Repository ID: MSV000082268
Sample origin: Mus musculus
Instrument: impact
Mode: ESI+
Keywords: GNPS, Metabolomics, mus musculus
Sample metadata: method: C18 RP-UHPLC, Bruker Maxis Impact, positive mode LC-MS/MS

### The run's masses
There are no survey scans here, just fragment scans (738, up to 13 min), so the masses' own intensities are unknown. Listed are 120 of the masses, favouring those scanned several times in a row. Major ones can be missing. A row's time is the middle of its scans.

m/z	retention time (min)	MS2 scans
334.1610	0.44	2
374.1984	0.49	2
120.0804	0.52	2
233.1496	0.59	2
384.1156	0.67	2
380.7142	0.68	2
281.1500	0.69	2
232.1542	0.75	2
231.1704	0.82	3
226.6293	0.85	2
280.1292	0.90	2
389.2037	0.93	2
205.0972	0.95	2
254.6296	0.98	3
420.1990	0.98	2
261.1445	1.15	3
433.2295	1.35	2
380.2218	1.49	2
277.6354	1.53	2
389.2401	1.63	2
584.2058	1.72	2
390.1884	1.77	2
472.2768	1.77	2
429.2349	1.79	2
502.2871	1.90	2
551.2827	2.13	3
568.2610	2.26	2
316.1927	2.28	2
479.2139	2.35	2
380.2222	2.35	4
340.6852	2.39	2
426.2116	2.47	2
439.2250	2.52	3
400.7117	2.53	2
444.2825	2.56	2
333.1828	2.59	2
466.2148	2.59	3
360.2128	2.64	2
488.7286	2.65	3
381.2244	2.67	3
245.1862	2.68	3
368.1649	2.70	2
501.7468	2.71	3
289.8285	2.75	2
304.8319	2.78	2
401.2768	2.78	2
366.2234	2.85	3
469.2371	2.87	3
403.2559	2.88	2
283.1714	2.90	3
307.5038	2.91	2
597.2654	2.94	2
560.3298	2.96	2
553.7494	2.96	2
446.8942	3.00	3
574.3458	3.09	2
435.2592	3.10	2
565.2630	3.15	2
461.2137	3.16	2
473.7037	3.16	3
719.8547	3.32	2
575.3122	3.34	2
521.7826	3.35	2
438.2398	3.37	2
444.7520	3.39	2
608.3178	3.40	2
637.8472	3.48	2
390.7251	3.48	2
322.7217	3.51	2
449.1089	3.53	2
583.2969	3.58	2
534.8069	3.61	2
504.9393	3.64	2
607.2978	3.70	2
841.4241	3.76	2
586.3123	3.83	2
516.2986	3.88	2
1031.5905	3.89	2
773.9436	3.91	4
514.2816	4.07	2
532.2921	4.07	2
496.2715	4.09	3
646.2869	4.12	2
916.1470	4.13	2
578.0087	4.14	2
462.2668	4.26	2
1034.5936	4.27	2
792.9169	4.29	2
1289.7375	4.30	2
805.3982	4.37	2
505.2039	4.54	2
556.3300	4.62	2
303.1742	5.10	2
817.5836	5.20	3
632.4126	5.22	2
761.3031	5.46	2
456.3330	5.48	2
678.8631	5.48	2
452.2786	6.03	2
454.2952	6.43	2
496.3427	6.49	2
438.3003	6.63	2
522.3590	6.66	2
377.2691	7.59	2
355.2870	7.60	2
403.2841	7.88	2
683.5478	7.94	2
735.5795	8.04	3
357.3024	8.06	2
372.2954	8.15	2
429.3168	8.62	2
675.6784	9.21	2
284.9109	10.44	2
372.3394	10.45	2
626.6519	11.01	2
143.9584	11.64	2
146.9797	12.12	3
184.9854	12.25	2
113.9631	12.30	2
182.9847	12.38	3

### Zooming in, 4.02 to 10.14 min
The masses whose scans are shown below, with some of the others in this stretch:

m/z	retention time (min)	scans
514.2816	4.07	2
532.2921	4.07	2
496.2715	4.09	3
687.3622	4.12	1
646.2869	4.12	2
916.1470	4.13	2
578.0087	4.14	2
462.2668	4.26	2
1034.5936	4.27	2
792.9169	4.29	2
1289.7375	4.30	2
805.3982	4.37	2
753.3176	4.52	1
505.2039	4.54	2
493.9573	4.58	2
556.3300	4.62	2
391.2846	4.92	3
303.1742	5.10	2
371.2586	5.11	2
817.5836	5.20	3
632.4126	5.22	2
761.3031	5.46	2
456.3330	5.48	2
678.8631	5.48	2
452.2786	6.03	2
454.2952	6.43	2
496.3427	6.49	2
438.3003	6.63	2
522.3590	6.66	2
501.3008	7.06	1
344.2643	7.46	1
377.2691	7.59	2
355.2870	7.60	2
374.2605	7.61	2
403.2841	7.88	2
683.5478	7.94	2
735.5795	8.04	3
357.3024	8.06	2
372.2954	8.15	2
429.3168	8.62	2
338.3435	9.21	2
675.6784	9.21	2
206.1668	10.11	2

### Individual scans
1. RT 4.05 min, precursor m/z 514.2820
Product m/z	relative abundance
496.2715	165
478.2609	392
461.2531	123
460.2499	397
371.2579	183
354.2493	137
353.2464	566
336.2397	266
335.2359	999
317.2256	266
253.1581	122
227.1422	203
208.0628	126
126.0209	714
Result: Composition C26H44NO7S+; not identified further. (p = 1.00). Class: Steroids and steroid derivatives.
Assigned peaks:
- 496.2715 C26H42NO6S+
- 478.2609 C26H40NO5S+
- 460.2499 C26H38NO4S+
- 253.1581 C18H21O+
- 227.1422 C16H19O+
- 208.0628 C7H14NO4S+
- 126.0209 C2H8NO3S+

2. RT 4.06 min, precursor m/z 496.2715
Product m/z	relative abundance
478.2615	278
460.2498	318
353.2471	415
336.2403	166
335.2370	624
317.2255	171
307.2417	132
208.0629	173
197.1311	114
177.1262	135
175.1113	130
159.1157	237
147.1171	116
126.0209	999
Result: Composition C26H42NO6S+; not identified further. (p = 1.00).
Assigned peaks:
- 478.2615 C26H40NO5S+
- 460.2498 C26H38NO4S+
- 208.0629 C7H14NO4S+
- 197.1311 C15H17+
- 177.1262 C12H17O+
- 175.1113 C12H15O+
- 159.1157 C12H15+
- 147.1171 C11H15+
- 126.0209 C2H8NO3S+

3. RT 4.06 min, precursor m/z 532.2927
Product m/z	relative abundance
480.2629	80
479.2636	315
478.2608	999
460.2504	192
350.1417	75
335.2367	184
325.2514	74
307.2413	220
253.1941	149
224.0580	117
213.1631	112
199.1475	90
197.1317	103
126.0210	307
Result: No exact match. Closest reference: a known compound, CC(CCC(O)C(C)C(=O)NCCS(=O)(=O)O)C1CCC2C3C(O)CC4CC(O)CCC4(C)C3CC(O)C12C ([M+H]+ 574.3408), shifted by -42.0470 (-C3H6). Formula C26H45NO8S, [M+H]+. The link is tentative.
Assigned peaks:
- 478.2608 C26H40NO5S+
- 460.2504 C26H38NO4S+
- 253.1941 C19H25+
- 213.1631 C16H21+
- 199.1475 C15H19+
- 197.1317 C15H17+
- 126.0210 C2H8NO3S+

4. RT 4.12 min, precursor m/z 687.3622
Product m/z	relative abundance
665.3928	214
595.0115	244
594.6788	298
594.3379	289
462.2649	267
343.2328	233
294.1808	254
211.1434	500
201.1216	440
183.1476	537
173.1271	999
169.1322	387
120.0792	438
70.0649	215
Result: Fragments with one fitting formula: 70.0649 C4H8N+. Possible markers: 70.0649 (proline immonium).

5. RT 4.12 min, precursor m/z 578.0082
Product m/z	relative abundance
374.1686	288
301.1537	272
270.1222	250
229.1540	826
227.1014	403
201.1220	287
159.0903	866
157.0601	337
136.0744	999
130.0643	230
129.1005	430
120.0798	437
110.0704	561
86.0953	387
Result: Fragments with one fitting formula: 86.0953 C5H12N+. Possible markers: 86.0953 (leucine or isoleucine immonium).

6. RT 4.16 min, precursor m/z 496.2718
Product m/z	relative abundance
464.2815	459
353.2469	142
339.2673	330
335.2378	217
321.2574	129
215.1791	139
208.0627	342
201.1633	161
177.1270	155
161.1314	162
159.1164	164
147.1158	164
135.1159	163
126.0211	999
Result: Elutes with scan 3, and the two masses fit one molecule, C26H45NO8S, as [M+H]+ there and [M+H-2H2O]+ here. The ion is then C26H42NO6S+.
Assigned peaks:
- 215.1791 C16H23+
- 208.0627 C7H14NO4S+
- 201.1633 C15H21+
- 177.1270 C12H17O+
- 161.1314 C12H17+
- 159.1164 C12H15+
- 147.1158 C11H15+
- 135.1159 C10H15+
- 126.0211 C2H8NO3S+

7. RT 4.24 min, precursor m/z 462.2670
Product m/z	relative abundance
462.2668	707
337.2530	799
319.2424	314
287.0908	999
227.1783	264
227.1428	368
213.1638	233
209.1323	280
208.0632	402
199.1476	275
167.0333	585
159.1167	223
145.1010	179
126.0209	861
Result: Level 3: related to the [M+H-2H2O]+ ion of Taurodeoxycholic acid, CC(CCC(=O)NCCS(=O)(=O)O)C1CCC2C3CCC4CC(O)CCC4(C)C3CC(O)C12C, with -H2 (-2.0157 Da). Ion formula C26H40NO4S+. The formula is firmer than the structure.
Assigned peaks:
- 462.2668 C26H40NO4S+ precursor
- 227.1783 C17H23+
- 227.1428 C16H19O+
- 213.1638 C16H21+
- 209.1323 C16H17+
- 208.0632 C7H14NO4S+
- 199.1476 C15H19+
- 159.1167 C12H15+
- 145.1010 C11H13+
- 126.0209 C2H8NO3S+

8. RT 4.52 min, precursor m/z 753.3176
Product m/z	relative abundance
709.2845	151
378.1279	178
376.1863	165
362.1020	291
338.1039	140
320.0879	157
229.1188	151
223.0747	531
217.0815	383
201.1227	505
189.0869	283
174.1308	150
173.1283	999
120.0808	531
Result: No confident match or formula.

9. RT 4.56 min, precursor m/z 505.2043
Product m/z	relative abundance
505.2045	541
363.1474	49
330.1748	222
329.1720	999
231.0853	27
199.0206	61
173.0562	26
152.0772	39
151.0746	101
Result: Ion C24H34NaO10+, likely [M+Na]+ of C24H34O10; structure open. (p = 0.94).
Assigned peaks:
- 505.2045 C24H34NaO10+ precursor
- 363.1474 C19H23O7+
- 329.1720 C18H26NaO4+
- 199.0206 C6H8NaO6+

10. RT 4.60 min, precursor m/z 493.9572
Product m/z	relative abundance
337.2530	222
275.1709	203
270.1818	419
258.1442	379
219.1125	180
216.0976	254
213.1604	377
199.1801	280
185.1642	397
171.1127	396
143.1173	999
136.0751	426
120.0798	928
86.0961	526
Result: Fragments with one fitting formula: 86.0961 C5H12N+. Possible markers: 86.0961 (leucine or isoleucine immonium).

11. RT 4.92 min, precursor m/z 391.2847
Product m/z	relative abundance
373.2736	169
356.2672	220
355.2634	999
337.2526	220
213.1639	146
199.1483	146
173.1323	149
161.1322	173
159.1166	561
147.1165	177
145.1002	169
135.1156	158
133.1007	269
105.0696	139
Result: Composition C24H39O4+; not identified further. (p = 1.00).
Assigned peaks:
- 373.2736 C24H37O3+
- 355.2634 C24H35O2+
- 337.2526 C24H33O+
- 213.1639 C16H21+
- 199.1483 C15H19+
- 173.1323 C13H17+
- 161.1322 C12H17+
- 159.1166 C12H15+
- 147.1165 C11H15+
- 145.1002 C11H13+
- 135.1156 C10H15+
- 133.1007 C10H13+
- 105.0696 C8H9+

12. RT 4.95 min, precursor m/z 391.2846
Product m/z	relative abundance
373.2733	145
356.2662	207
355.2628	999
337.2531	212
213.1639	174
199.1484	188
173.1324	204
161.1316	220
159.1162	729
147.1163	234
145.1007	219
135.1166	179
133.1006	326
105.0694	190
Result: Composition C24H39O4+; not identified further. (p = 1.00).
Assigned peaks:
- 373.2733 C24H37O3+
- 355.2628 C24H35O2+
- 337.2531 C24H33O+
- 213.1639 C16H21+
- 199.1484 C15H19+
- 173.1324 C13H17+
- 161.1316 C12H17+
- 159.1162 C12H15+
- 147.1163 C11H15+
- 145.1007 C11H13+
- 135.1166 C10H15+
- 133.1006 C10H13+
- 105.0694 C8H9+

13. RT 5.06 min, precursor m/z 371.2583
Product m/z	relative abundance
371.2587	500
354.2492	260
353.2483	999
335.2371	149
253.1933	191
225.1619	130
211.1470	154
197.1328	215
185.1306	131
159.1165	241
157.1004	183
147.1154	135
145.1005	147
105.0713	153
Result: Composition C24H35O3+; not identified further. (p = 1.00).
Assigned peaks:
- 371.2587 C24H35O3+ precursor
- 353.2483 C24H33O2+
- 335.2371 C24H31O+
- 253.1933 C19H25+
- 225.1619 C17H21+
- 211.1470 C16H19+
- 197.1328 C15H17+
- 185.1306 C14H17+
- 159.1165 C12H15+
- 157.1004 C12H13+
- 147.1154 C11H15+
- 145.1005 C11H13+
- 105.0713 C8H9+

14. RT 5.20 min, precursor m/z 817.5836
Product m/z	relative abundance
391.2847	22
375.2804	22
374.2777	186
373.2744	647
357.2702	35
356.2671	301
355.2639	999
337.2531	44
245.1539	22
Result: Composition C48H81O10+; not identified further. (p = 1.00). Class: Steroids and steroid derivatives.
Assigned peaks:
- 373.2744 C24H37O3+
- 355.2639 C24H35O2+
- 337.2531 C24H33O+

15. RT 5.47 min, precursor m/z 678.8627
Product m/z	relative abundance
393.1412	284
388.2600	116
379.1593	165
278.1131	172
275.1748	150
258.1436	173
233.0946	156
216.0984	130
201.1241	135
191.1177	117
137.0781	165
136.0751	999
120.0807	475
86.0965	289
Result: Fragments with one fitting formula: 86.0965 C5H12N+. Possible markers: 86.0965 (leucine or isoleucine immonium).

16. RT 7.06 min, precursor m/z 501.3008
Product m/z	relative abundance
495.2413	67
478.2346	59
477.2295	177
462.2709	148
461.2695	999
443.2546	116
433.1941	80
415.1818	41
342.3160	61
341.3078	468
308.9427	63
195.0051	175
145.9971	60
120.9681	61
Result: Candidate ion formulas, none certain: C26H46O7P+, score 0.08.

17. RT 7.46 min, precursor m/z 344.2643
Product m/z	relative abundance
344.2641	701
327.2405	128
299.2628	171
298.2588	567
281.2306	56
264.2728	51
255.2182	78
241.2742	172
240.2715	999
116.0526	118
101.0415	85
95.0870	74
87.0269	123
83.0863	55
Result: Ion C19H38NO2S+, likely [M+H]+ of C19H37NO2S; structure open.

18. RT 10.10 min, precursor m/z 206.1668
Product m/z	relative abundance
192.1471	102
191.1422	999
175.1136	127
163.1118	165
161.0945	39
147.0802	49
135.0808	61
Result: Candidate ion formulas, none certain: C12H20N3+, score 0.08.

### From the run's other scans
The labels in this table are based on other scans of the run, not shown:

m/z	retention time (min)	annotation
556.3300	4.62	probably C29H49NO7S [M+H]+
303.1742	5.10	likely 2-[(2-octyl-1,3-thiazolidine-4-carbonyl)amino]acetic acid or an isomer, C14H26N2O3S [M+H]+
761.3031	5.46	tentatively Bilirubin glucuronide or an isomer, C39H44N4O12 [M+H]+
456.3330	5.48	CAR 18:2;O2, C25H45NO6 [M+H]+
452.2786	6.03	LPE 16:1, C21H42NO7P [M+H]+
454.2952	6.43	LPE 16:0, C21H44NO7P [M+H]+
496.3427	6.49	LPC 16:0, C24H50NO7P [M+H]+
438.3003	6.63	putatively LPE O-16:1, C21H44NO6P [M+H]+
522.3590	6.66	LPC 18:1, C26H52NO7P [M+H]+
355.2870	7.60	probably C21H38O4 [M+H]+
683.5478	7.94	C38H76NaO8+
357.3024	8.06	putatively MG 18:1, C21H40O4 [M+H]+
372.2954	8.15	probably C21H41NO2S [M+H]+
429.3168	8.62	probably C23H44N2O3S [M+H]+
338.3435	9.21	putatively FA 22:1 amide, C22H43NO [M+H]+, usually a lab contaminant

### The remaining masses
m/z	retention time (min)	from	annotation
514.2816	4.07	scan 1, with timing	probably [M+H-H2O]+ of the molecule that gives 532.2921 (C26H45NO8S)
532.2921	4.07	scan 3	probably C26H45NO8S [M+H]+
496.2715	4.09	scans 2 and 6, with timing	probably [M+H-2H2O]+ of the molecule that gives 532.2921 (C26H45NO8S)
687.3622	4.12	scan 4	unknown
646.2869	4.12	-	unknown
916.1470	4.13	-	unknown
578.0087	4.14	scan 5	unknown
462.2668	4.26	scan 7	C26H40NO4S+
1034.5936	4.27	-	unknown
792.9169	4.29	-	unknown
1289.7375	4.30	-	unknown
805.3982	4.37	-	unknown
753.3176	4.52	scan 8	unknown
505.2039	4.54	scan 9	probably C24H34O10 [M+Na]+
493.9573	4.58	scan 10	unknown
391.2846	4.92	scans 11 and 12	C24H39O4+
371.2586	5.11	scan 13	C24H35O3+
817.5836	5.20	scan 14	C48H81O10+
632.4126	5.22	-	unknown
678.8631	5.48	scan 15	unknown
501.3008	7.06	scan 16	unknown
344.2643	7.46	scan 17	probably C19H37NO2S [M+H]+
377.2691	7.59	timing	probably [M+Na]+ of the molecule that gives 355.2870 (C21H38O4)
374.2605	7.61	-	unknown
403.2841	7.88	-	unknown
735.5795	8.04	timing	probably [2M+Na]+ of the molecule that gives 357.3024 (putatively MG 18:1)
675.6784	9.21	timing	probably [2M+H]+ of the molecule that gives 338.3435 (putatively FA 22:1 amide), usually a lab contaminant
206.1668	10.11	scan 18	unknown

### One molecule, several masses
- At 4.07 min, 3 masses probably come from one molecule, C26H45NO8S: 532.2921 [M+H]+, 514.2816 [M+H-H2O]+ and 496.2715 [M+H-2H2O]+.
- At 7.60 min, 2 masses probably come from one molecule, C21H38O4: 355.2870 [M+H]+ and 377.2691 [M+Na]+.
- At 8.06 min, 2 masses probably come from one molecule, putatively MG 18:1 (C21H40O4): 357.3024 [M+H]+ and 735.5795 [2M+Na]+.
- At 9.21 min, 2 masses probably come from one molecule, putatively FA 22:1 amide (C22H43NO), usually a lab contaminant: 338.3435 [M+H]+ and 675.6784 [2M+H]+.